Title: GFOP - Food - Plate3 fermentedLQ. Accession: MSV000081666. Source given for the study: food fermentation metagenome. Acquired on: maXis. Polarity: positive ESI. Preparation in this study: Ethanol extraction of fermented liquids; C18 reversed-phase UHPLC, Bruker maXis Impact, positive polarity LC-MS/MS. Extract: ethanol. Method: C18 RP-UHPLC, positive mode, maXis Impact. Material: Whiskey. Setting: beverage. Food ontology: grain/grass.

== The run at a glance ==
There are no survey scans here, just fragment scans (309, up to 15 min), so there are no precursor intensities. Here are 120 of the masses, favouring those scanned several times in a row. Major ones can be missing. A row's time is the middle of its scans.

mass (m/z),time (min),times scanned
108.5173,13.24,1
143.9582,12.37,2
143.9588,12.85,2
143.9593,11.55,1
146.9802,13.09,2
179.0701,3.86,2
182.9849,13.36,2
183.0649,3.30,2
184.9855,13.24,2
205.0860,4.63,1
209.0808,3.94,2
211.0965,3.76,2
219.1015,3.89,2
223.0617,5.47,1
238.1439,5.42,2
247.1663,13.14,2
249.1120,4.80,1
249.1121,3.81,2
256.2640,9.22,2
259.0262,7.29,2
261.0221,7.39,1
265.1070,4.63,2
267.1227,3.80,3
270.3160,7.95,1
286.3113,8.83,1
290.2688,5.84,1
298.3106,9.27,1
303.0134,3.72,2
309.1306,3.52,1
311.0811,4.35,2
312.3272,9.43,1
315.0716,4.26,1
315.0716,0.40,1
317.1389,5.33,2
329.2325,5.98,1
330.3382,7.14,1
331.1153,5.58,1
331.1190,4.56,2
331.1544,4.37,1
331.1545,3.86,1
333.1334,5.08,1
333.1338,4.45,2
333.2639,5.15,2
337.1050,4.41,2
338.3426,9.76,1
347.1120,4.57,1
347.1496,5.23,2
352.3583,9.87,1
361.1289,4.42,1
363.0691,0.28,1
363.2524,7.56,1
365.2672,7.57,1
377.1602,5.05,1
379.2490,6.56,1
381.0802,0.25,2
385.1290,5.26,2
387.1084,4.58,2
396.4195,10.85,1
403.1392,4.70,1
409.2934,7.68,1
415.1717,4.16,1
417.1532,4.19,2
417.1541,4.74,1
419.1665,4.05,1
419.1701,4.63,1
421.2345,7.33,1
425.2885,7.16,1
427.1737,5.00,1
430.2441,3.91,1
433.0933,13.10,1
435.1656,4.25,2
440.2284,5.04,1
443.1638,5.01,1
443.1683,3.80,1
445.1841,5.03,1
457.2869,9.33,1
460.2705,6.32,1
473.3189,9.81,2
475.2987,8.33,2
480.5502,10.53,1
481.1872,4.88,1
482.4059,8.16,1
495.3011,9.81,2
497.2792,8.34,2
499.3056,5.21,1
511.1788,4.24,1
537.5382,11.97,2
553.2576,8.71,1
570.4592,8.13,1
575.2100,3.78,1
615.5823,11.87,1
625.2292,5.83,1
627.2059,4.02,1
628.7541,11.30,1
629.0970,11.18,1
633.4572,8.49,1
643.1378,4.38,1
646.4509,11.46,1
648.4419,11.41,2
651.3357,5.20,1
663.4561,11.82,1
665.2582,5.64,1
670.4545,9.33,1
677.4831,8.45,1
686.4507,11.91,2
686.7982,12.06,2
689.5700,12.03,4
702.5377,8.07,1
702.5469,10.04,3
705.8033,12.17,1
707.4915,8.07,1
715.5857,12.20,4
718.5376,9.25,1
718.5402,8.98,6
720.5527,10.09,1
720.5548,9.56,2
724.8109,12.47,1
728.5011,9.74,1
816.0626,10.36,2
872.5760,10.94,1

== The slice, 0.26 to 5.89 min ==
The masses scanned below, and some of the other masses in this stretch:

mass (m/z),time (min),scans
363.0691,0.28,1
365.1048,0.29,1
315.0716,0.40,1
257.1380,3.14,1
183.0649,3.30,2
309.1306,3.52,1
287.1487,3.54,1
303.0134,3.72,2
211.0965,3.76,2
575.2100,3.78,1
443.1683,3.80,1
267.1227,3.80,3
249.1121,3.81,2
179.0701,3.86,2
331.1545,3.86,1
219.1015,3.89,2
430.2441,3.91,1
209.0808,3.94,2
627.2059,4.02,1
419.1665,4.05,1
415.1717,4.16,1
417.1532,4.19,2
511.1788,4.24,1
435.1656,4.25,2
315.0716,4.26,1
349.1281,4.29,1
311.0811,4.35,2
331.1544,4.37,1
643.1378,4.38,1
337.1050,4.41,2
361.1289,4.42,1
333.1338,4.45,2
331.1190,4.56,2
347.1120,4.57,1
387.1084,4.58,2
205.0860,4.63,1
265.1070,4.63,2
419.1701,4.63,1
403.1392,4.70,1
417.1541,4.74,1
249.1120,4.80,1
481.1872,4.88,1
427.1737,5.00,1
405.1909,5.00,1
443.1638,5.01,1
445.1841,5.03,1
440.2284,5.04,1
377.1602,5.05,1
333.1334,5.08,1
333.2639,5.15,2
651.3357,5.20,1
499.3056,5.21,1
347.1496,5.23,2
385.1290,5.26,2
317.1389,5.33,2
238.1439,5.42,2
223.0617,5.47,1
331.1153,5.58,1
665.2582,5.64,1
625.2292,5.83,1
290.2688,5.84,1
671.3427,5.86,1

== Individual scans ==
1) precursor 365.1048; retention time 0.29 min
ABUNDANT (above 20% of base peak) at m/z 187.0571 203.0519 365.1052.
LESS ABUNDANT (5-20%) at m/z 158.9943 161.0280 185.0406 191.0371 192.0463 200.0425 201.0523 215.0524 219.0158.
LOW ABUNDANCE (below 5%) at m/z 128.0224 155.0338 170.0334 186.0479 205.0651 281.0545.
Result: Ion formula C12H22NaO11+; adduct and structure open. (p = 0.91). Likely class: Organooxygen compounds.
Peaks: m/z 185.0406 C6H10NaO5+ | m/z 187.0571 C6H12NaO5+ | m/z 203.0519 C6H12NaO6+ | m/z 215.0524 C7H12NaO6+ | m/z 365.1052 C12H22NaO11+ (precursor)

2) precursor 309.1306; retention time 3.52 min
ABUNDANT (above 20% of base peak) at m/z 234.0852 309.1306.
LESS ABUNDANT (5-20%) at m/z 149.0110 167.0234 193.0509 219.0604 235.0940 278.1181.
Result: Tentatively COc1cc(CCCO)cc(OC)c1OC(CO)CO (C14H22O6, [M+Na]+). This ion alone may not settle the call. (p = 0.62).
Peaks: m/z 235.0940 C11H16NaO4+ (C3H6O2 lost) | m/z 309.1306 C14H22NaO6+ (precursor)

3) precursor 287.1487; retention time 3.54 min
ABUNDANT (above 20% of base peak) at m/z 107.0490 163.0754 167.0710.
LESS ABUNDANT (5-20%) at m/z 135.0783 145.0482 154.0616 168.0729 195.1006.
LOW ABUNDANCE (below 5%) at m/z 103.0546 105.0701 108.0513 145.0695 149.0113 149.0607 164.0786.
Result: Appears at about the same time as scan 2, and the two masses fit one molecule, C14H22O6, as [M+Na]+ there and [M+H]+ here. Tentatively COc1cc(CCCO)cc(OC)c1OC(CO)CO (C14H22O6, [M+H]+). (p = 0.64). Likely class: Benzene and substituted derivatives.
Possible structures for C14H22O6 [M+H]+ (probability): 64% COc1cc(CCCO)cc(OC)c1OC(CO)CO | 36% not listed
Peaks: m/z 105.0701 C8H9+ | m/z 107.0490 C7H7O+ | m/z 145.0482 C6H9O4+ | m/z 149.0607 C9H9O2+ | m/z 167.0710 C9H11O3+ | m/z 195.1006 C11H15O3+ (C3H8O3 lost)

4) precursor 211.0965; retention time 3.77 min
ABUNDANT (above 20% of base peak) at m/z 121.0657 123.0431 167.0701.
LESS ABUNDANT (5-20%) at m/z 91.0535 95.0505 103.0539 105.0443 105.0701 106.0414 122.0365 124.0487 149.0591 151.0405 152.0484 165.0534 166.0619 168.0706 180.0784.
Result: Likely formula C11H14O4 ([M+H]+, ion C11H15O4+). (p = 0.70).
Possible structures for C11H14O4 [M+H]+ (probability): 15% 3-(4-hydroxy-3,5-dimethoxyphenyl)propanal, COc1cc(CCC=O)cc(OC)c1O | 85% not listed
Peaks: m/z 91.0535 C7H7+ | m/z 95.0505 C6H7O+ | m/z 103.0539 C8H7+ | m/z 105.0701 C8H9+ | m/z 121.0657 C8H9O+ (C3H6O3 lost) | m/z 123.0431 C7H7O2+ (C4H8O2 lost) | m/z 149.0591 C9H9O2+ (C2H6O2 lost) | m/z 165.0534 C9H9O3+ (C2H6O lost) | m/z 167.0701 C9H11O3+ (C2H4O lost)

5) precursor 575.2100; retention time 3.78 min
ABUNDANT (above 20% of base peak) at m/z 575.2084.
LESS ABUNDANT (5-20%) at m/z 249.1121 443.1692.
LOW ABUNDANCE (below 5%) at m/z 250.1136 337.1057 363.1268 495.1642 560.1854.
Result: [M+Na]+ of C27H36O12; probably Lyoniside, COc1cc(C2c3c(cc(OC)c(O)c3OC)CC(CO)C2COC2OCC(O)C(O)C2O)cc(OC)c1O or a near isomer. (p = 0.76). Likely class: Lignan glycosides.
Possible structures for C27H36O12 [M+Na]+ (probability): 27% Lyoniside, COc1cc(C2c3c(cc(OC)c(O)c3OC)CC(CO)C2COC2OCC(O)C(O)C2O)cc(OC)c1O | 4% COc1cc(C2c3c(cc(OC)c(OC4OCC(O)C(O)C4O)c3OC)CC(CO)C2CO)cc(OC)c1O | 3% COc1cc(C2c3c(cc(OC)c(O)c3OC)CC(CO)C2COC2OC(CO)C(O)C2O)cc(OC)c1O | 66% not listed
Peaks: m/z 249.1121 C14H17O4+ | m/z 337.1057 C18H18NaO5+ | m/z 575.2084 C27H36NaO12+ (precursor)

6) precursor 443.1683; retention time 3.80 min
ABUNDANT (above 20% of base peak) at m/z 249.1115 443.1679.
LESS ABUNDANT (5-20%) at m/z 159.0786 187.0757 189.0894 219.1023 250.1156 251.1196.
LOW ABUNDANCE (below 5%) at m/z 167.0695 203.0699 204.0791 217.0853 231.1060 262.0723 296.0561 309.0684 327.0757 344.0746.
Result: Ion formula probably C22H28NaO8+. (p = 0.53).
Peaks: m/z 159.0786 C9H12NaO+ | m/z 167.0695 C9H11O3+ | m/z 187.0757 C12H11O2+ | m/z 203.0699 C12H11O3+ | m/z 219.1023 C13H15O3+ | m/z 443.1679 C22H28NaO8+ (precursor)

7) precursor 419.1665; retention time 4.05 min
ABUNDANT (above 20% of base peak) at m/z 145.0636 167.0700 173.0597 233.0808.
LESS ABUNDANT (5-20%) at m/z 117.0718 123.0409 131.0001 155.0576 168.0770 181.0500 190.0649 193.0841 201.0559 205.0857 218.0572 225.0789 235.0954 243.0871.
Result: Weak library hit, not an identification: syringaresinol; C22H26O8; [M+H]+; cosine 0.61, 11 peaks.

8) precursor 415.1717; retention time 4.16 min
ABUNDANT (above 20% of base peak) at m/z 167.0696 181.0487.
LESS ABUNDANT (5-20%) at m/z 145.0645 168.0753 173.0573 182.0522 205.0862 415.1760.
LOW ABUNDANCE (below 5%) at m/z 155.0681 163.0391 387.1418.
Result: Candidate ion formulas, none certain: C21H28NaO7+ 0.23.

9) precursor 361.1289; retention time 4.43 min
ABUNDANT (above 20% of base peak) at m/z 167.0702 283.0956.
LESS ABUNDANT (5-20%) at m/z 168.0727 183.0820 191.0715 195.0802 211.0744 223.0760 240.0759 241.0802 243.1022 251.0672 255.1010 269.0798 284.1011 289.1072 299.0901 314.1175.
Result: Likely formula C19H20O7 ([M+H]+, ion C19H21O7+). (p = 0.82).
Possible structures for C19H20O7 [M+H]+ (probability): 45% COc1cc(C2Oc3c(OC)cc(C=O)cc3C2CO)cc(OC)c1O | 13% Curlignan, COC(=O)c1cc(OC)c2c(c1)C(CO)C(c1ccc(O)c(OC)c1)O2 | 3% COc1cc(C2Oc3c(O)cc(COC(C)=O)cc3C2CO)ccc1O | 39% not listed
Peaks: m/z 167.0702 C9H11O3+ | m/z 183.0820 C13H11O+ | m/z 191.0715 C11H11O3+ | m/z 195.0802 C14H11O+ | m/z 211.0744 C14H11O2+ | m/z 223.0760 C15H11O2+ | m/z 243.1022 C15H15O3+ | m/z 255.1010 C16H15O3+ | m/z 269.0798 C16H13O4+ (C3H8O3 lost) | m/z 283.0956 C17H15O4+ (C2H6O3 lost) | m/z 289.1072 C16H17O5+ (C3H4O2 lost) | m/z 299.0901 C17H15O5+ (C2H6O2 lost)

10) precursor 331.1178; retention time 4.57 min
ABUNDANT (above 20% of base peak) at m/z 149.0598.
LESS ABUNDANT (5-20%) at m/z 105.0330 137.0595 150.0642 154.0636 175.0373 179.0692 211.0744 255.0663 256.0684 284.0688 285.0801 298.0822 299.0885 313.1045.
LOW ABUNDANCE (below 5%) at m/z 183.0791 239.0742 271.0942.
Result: Likely formula C18H18O6 ([M+H]+, ion C18H19O6+). (p = 0.80).
Peaks: m/z 105.0330 C7H5O+ | m/z 137.0595 C8H9O2+ | m/z 149.0598 C9H9O2+ | m/z 179.0692 C10H11O3+ | m/z 183.0791 C13H11O+ | m/z 211.0744 C14H11O2+ | m/z 255.0663 C15H11O4+ (C3H8O2 lost) | m/z 271.0942 C16H15O4+ (C2H4O2 lost) | m/z 313.1045 C18H17O5+ (H2O lost)

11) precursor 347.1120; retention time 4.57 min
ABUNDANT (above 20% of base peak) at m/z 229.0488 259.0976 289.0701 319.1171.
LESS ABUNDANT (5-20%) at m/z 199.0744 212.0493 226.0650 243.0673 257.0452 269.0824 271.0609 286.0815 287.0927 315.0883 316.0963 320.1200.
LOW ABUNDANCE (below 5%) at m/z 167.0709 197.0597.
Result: Ion formula probably C18H19O7+. (p = 0.79).
Peaks: m/z 167.0709 C9H11O3+ | m/z 197.0597 C13H9O2+ | m/z 199.0744 C13H11O2+ | m/z 229.0488 C13H9O4+ | m/z 257.0452 C14H9O5+ (C4H10O2 lost) | m/z 259.0976 C15H15O4+ (C3H4O3 lost) | m/z 269.0824 C16H13O4+ (C2H6O3 lost) | m/z 271.0609 C15H11O5+ (C3H8O2 lost) | m/z 287.0927 C16H15O5+ (C2H4O2 lost) | m/z 289.0701 C15H13O6+ (C3H6O lost) | m/z 315.0883 C17H15O6+ (CH4O lost) | m/z 319.1171 C17H19O6+ (CO lost)

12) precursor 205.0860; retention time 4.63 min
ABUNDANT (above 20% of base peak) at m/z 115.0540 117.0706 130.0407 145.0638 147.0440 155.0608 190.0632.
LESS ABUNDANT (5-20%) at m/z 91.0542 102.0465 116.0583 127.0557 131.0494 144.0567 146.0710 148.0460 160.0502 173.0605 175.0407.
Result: Ion formula C12H13O3+; adduct and structure open. (p = 1.00).
Peaks: m/z 91.0542 C7H7+ | m/z 115.0540 C9H7+ (C3H6O3 lost) | m/z 117.0706 C9H9+ (C3H4O3 lost) | m/z 131.0494 C9H7O+ (C3H6O2 lost) | m/z 145.0638 C10H9O+ (C2H4O2 lost) | m/z 147.0440 C9H7O2+ (C3H6O lost) | m/z 173.0605 C11H9O2+ (CH4O lost)

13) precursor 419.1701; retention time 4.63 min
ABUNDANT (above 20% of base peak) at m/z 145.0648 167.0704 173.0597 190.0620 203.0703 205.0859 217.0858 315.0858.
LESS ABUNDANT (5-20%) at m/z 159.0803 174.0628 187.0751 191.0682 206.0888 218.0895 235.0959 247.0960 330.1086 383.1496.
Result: C22H26O8, [M+H]+: syringaresinol or an isomer (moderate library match). COc1cc(C2OCC3C(c4cc(OC)c(O)c(OC)c4)OCC23)cc(OC)c1O. Belongs to Lignans, neolignans and related compounds / Furanoid lignans.
Peaks: m/z 145.0648 C10H9O+ | m/z 159.0803 C11H11O+ | m/z 167.0704 C9H11O3+ | m/z 173.0597 C11H9O2+ | m/z 187.0751 C12H11O2+ | m/z 203.0703 C12H11O3+ | m/z 205.0859 C12H13O3+ | m/z 217.0858 C13H13O3+ | m/z 235.0959 C13H15O4+ | m/z 315.0858 C17H15O6+ | m/z 383.1496 C22H23O6+ (2 H2O lost)

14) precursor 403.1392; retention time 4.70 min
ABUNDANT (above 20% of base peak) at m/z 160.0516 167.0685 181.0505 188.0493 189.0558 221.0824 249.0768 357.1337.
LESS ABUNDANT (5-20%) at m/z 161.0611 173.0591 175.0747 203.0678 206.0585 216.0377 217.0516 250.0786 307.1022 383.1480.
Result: Likely formula C21H22O8 ([M+H]+, ion C21H23O8+). (p = 0.75).
Peaks: m/z 173.0591 C11H9O2+ | m/z 175.0747 C11H11O2+ | m/z 181.0505 C9H9O4+ | m/z 189.0558 C11H9O3+ | m/z 221.0824 C12H13O4+ | m/z 249.0768 C13H13O5+ | m/z 357.1337 C20H21O6+ (CH2O2 lost)

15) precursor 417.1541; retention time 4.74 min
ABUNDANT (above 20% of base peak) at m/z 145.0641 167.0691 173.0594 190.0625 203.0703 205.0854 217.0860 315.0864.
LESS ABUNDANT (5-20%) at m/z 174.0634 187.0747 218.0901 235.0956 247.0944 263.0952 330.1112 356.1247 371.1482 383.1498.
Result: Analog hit: syringaresinol | COc1cc(C2OCC3C(c4cc(OC)c(O)c(OC)c4)OCC23)cc(OC)c1O | [M+H]+ | delta -2.0157 | -H2. Likely C22H24O8, observed as [M+H]+. The link is tentative.
Peaks: m/z 145.0641 C10H9O+ | m/z 167.0691 C9H11O3+ | m/z 173.0594 C11H9O2+ | m/z 187.0747 C12H11O2+ | m/z 203.0703 C12H11O3+ | m/z 205.0854 C12H13O3+ | m/z 217.0860 C13H13O3+ | m/z 235.0956 C13H15O4+ | m/z 315.0864 C17H15O6+

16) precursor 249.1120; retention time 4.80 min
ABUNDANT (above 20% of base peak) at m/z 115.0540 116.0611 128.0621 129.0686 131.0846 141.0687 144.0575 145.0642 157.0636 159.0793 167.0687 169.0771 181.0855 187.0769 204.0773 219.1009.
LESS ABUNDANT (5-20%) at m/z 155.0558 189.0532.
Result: Ion formula C14H17O4+; adduct and structure open. (p = 1.00).
Peaks: m/z 115.0540 C9H7+ | m/z 129.0686 C10H9+ | m/z 131.0846 C10H11+ | m/z 141.0687 C11H9+ | m/z 145.0642 C10H9O+ | m/z 157.0636 C11H9O+ (C3H8O3 lost) | m/z 159.0793 C11H11O+ (C3H6O3 lost) | m/z 167.0687 C9H11O3+ (C5H6O lost) | m/z 181.0855 C10H13O3+ (C4H4O lost) | m/z 187.0769 C12H11O2+ (C2H6O2 lost) | m/z 189.0532 C11H9O3+ (C3H8O lost) | m/z 219.1009 C13H15O3+ (CH2O lost)

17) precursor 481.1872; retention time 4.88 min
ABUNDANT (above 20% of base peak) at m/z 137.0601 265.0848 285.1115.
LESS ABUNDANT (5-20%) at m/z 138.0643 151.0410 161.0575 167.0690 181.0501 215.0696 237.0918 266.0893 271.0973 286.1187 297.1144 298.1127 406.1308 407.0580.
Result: Ion formula probably C27H29O8+. (p = 0.86).
Peaks: m/z 137.0601 C8H9O2+ | m/z 167.0690 C9H11O3+ | m/z 181.0501 C9H9O4+ | m/z 215.0696 C13H11O3+ | m/z 237.0918 C16H13O2+ | m/z 265.0848 C17H13O3+ | m/z 271.0973 C16H15O4+ | m/z 285.1115 C17H17O4+ | m/z 297.1144 C18H17O4+

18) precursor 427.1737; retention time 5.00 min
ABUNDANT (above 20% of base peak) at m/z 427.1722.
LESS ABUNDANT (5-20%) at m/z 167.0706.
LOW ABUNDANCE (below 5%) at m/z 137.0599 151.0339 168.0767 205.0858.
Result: Ion formula C22H28NaO7+; adduct and structure open. This ion alone may not settle the call. (p = 0.98).
Peaks: m/z 137.0599 C8H9O2+ | m/z 167.0706 C9H11O3+ | m/z 205.0858 C12H13O3+ | m/z 427.1722 C22H28NaO7+ (precursor)

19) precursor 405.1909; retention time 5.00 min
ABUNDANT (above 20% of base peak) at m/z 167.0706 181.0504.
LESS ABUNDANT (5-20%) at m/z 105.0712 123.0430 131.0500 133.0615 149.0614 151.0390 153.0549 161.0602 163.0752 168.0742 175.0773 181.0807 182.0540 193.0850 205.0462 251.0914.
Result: Likely formula C22H28O7 ([M+H]+, ion C22H29O7+). (p = 0.70).
Possible structures for C22H28O7 [M+H]+ (probability): 15% COc1cc(CCC(=O)CC(O)CCc2cc(OC)c(O)c(OC)c2)ccc1O | 4% COc1cc(CCC2CC(O)CC(c3cc(OC)c(O)c(OC)c3)O2)ccc1O | 81% not listed
Peaks: m/z 105.0712 C8H9+ | m/z 123.0430 C7H7O2+ | m/z 131.0500 C9H7O+ | m/z 151.0390 C8H7O3+ | m/z 153.0549 C8H9O3+ | m/z 161.0602 C10H9O2+ | m/z 163.0752 C10H11O2+ | m/z 167.0706 C9H11O3+ | m/z 181.0504 C9H9O4+ | m/z 193.0850 C11H13O3+ | m/z 251.0914 C13H15O5+

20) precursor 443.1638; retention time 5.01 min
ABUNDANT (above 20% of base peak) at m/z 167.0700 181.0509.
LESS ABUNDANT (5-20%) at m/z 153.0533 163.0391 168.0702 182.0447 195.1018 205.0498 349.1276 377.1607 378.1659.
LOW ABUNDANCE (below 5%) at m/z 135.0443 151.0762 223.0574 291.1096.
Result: Candidate ion formulas, none certain: C23H27N2O5S+ 0.24.

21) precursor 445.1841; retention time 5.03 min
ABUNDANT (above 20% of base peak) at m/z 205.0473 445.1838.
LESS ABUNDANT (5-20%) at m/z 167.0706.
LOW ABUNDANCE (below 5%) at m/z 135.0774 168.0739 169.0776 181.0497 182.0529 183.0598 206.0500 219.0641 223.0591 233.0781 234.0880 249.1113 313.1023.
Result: Likely formula C22H30O8 ([M+Na]+, ion C22H30NaO8+). (p = 0.86).
Peaks: m/z 167.0706 C9H11O3+ | m/z 181.0497 C9H9O4+ | m/z 205.0473 C9H10NaO4+ | m/z 233.0781 C11H14NaO4+ | m/z 445.1838 C22H30NaO8+ (precursor)

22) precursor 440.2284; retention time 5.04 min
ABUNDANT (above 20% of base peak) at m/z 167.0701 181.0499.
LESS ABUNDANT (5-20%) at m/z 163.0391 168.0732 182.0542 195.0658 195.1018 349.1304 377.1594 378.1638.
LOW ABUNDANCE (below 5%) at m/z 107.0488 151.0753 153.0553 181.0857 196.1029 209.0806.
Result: Elutes with scan 21, and together they fit one molecule, C22H30O8, as [M+Na]+ there and [M+NH4]+ here. That would make the ion C22H34NO8+.
Peaks: m/z 163.0391 C9H7O3+ | m/z 167.0701 C9H11O3+ | m/z 181.0499 C9H9O4+ | m/z 195.0658 C10H11O4+ | m/z 195.1018 C11H15O3+ | m/z 377.1594 C20H25O7+

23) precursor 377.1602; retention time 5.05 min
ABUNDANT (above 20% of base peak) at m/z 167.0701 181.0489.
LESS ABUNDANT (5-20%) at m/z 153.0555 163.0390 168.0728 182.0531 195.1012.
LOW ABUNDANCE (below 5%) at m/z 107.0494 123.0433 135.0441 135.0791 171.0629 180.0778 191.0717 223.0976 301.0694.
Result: Likely formula C20H24O7 ([M+H]+, ion C20H25O7+). (p = 0.96).
Peaks: m/z 107.0494 C7H7O+ | m/z 153.0555 C8H9O3+ | m/z 163.0390 C9H7O3+ | m/z 167.0701 C9H11O3+ | m/z 181.0489 C9H9O4+ | m/z 195.1012 C11H15O3+

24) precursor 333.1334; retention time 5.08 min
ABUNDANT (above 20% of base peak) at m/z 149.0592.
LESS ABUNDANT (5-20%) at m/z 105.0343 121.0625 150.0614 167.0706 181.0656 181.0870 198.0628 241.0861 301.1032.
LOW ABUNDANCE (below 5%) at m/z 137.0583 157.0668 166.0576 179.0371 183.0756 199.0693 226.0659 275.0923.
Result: Ion formula probably C18H21O6+. This ion alone may not settle the call. (p = 0.83).
Peaks: m/z 105.0343 C7H5O+ | m/z 137.0583 C8H9O2+ | m/z 149.0592 C9H9O2+ | m/z 167.0706 C9H11O3+ | m/z 181.0656 C13H9O+ | m/z 181.0870 C10H13O3+ | m/z 241.0861 C15H13O3+ (C3H8O3 lost)

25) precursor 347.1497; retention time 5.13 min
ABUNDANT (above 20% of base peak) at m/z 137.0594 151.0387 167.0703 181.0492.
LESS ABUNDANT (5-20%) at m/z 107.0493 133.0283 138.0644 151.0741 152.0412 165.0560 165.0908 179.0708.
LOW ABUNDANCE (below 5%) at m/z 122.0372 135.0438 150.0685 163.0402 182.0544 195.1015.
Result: Likely formula C19H22O6 ([M+H]+, ion C19H23O6+). (p = 0.93).
Peaks: m/z 107.0493 C7H7O+ | m/z 133.0283 C8H5O2+ | m/z 137.0594 C8H9O2+ | m/z 151.0387 C8H7O3+ | m/z 151.0741 C9H11O2+ | m/z 163.0402 C9H7O3+ | m/z 165.0560 C9H9O3+ | m/z 165.0908 C10H13O2+ | m/z 167.0703 C9H11O3+ | m/z 179.0708 C10H11O3+ | m/z 181.0492 C9H9O4+

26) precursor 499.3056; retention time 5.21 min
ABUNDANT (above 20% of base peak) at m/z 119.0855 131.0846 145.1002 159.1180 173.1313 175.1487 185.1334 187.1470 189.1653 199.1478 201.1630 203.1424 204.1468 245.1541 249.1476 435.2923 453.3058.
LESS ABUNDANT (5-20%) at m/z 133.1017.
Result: Ion formula C30H43O6+; adduct and structure open. (p = 1.00).
Peaks: m/z 119.0855 C9H11+ | m/z 131.0846 C10H11+ | m/z 133.1017 C10H13+ | m/z 145.1002 C11H13+ | m/z 159.1180 C12H15+ | m/z 173.1313 C13H17+ | m/z 175.1487 C13H19+ | m/z 185.1334 C14H17+ | m/z 187.1470 C14H19+ | m/z 189.1653 C14H21+ | m/z 199.1478 C15H19+ | m/z 201.1630 C15H21+ | m/z 203.1424 C14H19O+ | m/z 245.1541 C16H21O2+ | m/z 249.1476 C15H21O3+ | m/z 435.2923 C29H39O3+ (CH2O2 + H2O lost)

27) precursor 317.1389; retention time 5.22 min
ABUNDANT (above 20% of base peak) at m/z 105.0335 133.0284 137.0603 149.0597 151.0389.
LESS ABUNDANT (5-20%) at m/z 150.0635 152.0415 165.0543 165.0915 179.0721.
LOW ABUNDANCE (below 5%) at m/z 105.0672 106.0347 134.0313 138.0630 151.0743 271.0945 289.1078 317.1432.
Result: Likely formula C18H20O5 ([M+H]+, ion C18H21O5+). (p = 0.91).
Peaks: m/z 105.0335 C7H5O+ | m/z 133.0284 C8H5O2+ | m/z 137.0603 C8H9O2+ | m/z 149.0597 C9H9O2+ | m/z 151.0389 C8H7O3+ | m/z 165.0543 C9H9O3+ | m/z 165.0915 C10H13O2+ | m/z 289.1078 C16H17O5+ (C2H4 lost)

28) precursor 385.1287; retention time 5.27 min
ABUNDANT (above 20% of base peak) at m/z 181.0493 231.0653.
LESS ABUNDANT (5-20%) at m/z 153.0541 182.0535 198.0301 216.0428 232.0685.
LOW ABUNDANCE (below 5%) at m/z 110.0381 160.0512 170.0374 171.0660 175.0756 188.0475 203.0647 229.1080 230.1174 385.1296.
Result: Likely formula C21H20O7 ([M+H]+, ion C21H21O7+). (p = 0.84).
Peaks: m/z 153.0541 C8H9O3+ | m/z 171.0660 C8H11O4+ | m/z 181.0493 C9H9O4+ | m/z 231.0653 C13H11O4+ | m/z 385.1296 C21H21O7+ (precursor)

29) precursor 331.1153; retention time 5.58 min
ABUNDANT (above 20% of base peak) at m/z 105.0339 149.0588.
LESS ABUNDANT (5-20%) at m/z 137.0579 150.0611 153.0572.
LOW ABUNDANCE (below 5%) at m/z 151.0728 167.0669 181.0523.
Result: Likely formula C16H20O6 ([M+Na]+, ion C16H20NaO6+). (p = 0.82).
Possible structures for C16H20O6 [M+Na]+ (probability): 9% 2-[2-(2-prop-2-enoyloxyethoxy)ethoxy]ethyl benzoate, C=CC(=O)OCCOCCOCCOC(=O)c1ccccc1 | 8% CCOC(=O)CC1(C2(c3ccccc3)OCCO2)OCCO1 | 83% not listed
Peaks: m/z 105.0339 C7H5O+ | m/z 137.0579 C6H10NaO2+ | m/z 149.0588 C9H9O2+

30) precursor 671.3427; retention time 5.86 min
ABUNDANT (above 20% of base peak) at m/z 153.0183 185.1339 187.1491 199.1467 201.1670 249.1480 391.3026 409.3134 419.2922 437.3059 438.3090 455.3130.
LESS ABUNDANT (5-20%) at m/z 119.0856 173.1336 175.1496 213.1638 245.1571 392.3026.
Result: [M+H]+ of C37H50O11; probably CC1(C)CCC2(C(=O)O)CCC3(C)C(=CCC4C5(C)CC(O)C(OC(=O)c6cc(O)c(O)c(O)c6)C(C)(C(=O)O)C5CCC43C)C2C1O or a near isomer. (p = 0.80).
Possible structures for C37H50O11 [M+H]+ (probability): 8% CC1(C)CCC2(C(=O)O)CCC3(C)C(=CCC4C5(C)CC(O)C(OC(=O)c6cc(O)c(O)c(O)c6)C(C)(C(=O)O)C5CCC43C)C2C1O | 4% CC1(C)CCC2(C(=O)O)CCC3(C)C(=CCC4C5(C)CC(OC(=O)c6cc(O)c(O)c(O)c6)C(O)C(C)(C(=O)O)C5CCC43C)C2C1O | 88% not listed
Peaks: m/z 119.0856 C9H11+ | m/z 153.0183 C7H5O4+ | m/z 173.1336 C13H17+ | m/z 175.1496 C13H19+ | m/z 185.1339 C14H17+ | m/z 187.1491 C14H19+ | m/z 199.1467 C15H19+ | m/z 213.1638 C16H21+ | m/z 249.1480 C15H21O3+ | m/z 419.2922 C29H39O2+ | m/z 437.3059 C29H41O3+ | m/z 455.3130 C29H43O4+

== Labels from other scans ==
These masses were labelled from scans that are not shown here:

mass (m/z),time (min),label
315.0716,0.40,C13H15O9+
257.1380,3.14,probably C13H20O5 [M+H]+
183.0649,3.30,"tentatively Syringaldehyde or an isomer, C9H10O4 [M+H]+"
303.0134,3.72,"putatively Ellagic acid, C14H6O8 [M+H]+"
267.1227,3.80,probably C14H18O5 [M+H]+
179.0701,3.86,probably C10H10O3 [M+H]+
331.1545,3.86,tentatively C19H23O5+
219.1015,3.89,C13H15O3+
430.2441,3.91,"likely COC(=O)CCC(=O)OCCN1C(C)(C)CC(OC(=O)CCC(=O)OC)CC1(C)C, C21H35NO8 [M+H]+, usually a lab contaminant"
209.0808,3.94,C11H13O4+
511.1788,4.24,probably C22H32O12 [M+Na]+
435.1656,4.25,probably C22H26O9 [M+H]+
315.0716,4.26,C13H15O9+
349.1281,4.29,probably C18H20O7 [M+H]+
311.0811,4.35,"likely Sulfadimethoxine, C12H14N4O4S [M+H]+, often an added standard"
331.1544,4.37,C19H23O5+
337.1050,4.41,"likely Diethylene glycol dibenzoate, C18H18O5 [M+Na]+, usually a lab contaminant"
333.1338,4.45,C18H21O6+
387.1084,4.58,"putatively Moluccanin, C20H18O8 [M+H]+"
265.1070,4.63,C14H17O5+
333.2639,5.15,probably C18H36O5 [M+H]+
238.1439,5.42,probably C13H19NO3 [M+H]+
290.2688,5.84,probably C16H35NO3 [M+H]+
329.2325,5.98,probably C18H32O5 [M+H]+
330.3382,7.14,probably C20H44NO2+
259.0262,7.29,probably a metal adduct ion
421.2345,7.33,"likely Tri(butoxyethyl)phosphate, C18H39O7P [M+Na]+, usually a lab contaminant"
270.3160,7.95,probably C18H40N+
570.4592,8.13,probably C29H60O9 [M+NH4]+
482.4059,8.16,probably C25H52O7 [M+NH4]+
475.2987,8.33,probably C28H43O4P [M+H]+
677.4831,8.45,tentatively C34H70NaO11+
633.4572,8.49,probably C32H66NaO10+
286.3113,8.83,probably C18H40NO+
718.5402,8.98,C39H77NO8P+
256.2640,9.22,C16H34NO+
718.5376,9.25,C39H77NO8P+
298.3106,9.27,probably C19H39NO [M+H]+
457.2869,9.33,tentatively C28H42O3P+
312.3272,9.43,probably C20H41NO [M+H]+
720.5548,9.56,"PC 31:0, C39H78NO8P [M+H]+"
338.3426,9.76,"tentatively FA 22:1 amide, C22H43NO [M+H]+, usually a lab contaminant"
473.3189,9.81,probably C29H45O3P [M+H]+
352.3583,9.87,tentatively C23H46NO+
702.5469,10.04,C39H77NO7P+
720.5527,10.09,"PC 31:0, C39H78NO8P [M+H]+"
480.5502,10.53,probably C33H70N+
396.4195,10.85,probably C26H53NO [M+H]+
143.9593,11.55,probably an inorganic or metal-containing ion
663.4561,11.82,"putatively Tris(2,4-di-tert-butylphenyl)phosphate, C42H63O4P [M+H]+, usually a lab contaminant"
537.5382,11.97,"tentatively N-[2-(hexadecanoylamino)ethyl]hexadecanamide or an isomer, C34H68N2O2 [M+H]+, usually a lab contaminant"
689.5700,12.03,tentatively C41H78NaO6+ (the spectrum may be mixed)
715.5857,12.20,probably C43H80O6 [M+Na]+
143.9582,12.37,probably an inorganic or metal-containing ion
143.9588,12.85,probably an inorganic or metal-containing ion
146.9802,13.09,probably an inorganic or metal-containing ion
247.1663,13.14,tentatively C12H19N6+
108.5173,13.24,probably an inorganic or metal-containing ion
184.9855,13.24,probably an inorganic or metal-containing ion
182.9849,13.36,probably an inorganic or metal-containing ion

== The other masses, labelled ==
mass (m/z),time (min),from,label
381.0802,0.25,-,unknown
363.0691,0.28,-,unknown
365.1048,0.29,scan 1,C12H22NaO11+
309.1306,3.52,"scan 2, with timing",probably [M+Na]+ of the molecule that gives 287.1487 (tentatively COc1cc(CCCO)cc(OC)c1OC(CO)CO)
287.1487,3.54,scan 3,"tentatively COc1cc(CCCO)cc(OC)c1OC(CO)CO, C14H22O6 [M+H]+"
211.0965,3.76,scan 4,probably C11H14O4 [M+H]+
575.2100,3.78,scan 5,"likely Lyoniside or an isomer, C27H36O12 [M+Na]+"
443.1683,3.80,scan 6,tentatively C22H28NaO8+
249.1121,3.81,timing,probably [M+H-H2O]+ of the molecule that gives 267.1227 (C14H18O5)
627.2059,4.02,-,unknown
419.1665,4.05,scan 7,unknown
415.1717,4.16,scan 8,unknown
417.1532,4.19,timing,probably [M+H-H2O]+ of the molecule that gives 435.1656 (C22H26O9)
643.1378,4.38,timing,"probably [2M+Na]+ of the molecule that gives 311.0811 (likely Sulfadimethoxine), often an added standard"
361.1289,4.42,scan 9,probably C19H20O7 [M+H]+
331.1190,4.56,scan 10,probably C18H18O6 [M+H]+
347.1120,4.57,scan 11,tentatively C18H19O7+
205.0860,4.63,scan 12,C12H13O3+
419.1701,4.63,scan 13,"tentatively syringaresinol or an isomer, C22H26O8 [M+H]+"
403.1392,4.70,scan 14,probably C21H22O8 [M+H]+
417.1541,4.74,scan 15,probably C22H24O8 [M+H]+
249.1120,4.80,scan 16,C14H17O4+
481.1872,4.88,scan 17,tentatively C27H29O8+
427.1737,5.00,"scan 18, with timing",probably [M+Na]+ of the molecule that gives 405.1909 (C22H28O7)
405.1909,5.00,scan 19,probably C22H28O7 [M+H]+
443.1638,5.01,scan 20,unknown
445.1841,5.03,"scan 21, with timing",probably [M+Na]+ of the molecule that gives 440.2284 (C22H30O8)
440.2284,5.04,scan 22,probably C22H30O8 [M+NH4]+
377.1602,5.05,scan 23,probably C20H24O7 [M+H]+
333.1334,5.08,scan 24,tentatively C18H21O6+
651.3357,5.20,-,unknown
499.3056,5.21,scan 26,C30H43O6+
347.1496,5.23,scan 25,probably C19H22O6 [M+H]+
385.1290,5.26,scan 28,probably C21H20O7 [M+H]+
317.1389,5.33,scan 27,probably C18H20O5 [M+H]+
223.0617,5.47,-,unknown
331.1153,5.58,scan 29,probably C16H20O6 [M+Na]+
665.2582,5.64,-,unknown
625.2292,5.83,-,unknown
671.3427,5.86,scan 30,"likely CC1(C)CCC2(C(=O)O)CCC3(C)C(=CCC4C5(C)CC(O)C(OC(=O)c6cc(O)c(O)c(O)c6)C(C)(C(=O)O)C5CCC43C)C2C1O or an isomer, C37H50O11 [M+H]+"
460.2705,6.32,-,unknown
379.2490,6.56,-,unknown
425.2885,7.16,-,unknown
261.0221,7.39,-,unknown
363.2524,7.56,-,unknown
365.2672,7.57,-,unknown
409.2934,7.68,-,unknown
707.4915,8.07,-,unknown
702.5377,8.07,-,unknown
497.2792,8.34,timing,probably [M+Na]+ of the molecule that gives 475.2987 (C28H43O4P)
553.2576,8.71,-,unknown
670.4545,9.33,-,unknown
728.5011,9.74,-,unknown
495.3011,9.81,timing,probably [M+Na]+ of the molecule that gives 473.3189 (C29H45O3P)
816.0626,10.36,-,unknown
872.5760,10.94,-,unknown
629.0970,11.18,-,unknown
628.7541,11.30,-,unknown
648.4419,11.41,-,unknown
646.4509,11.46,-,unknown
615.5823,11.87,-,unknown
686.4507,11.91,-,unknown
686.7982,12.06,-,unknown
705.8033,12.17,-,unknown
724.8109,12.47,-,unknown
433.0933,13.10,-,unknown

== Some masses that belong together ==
- At 3.54 min, 2 masses probably come from one molecule, tentatively COc1cc(CCCO)cc(OC)c1OC(CO)CO (C14H22O6): 287.1487 [M+H]+ and 309.1306 [M+Na]+.
- At 3.80 min, 2 masses probably come from one molecule, C14H18O5: 267.1227 [M+H]+ and 249.1121 [M+H-H2O]+.
- At 4.25 min, 2 masses probably come from one molecule, C22H26O9: 435.1656 [M+H]+ and 417.1532 [M+H-H2O]+.
- At 4.35 min, 2 masses probably come from one molecule, likely Sulfadimethoxine (C12H14N4O4S), often an added standard: 311.0811 [M+H]+ and 643.1378 [2M+Na]+.
- At 5.00 min, 2 masses probably come from one molecule, C22H28O7: 405.1909 [M+H]+ and 427.1737 [M+Na]+.
- At 5.04 min, 2 masses probably come from one molecule, C22H30O8: 440.2284 [M+NH4]+ and 445.1841 [M+Na]+.
- At 8.33 min, 2 masses probably come from one molecule, C28H43O4P: 475.2987 [M+H]+ and 497.2792 [M+Na]+.
- At 9.81 min, 2 masses probably come from one molecule, C29H45O3P: 473.3189 [M+H]+ and 495.3011 [M+Na]+.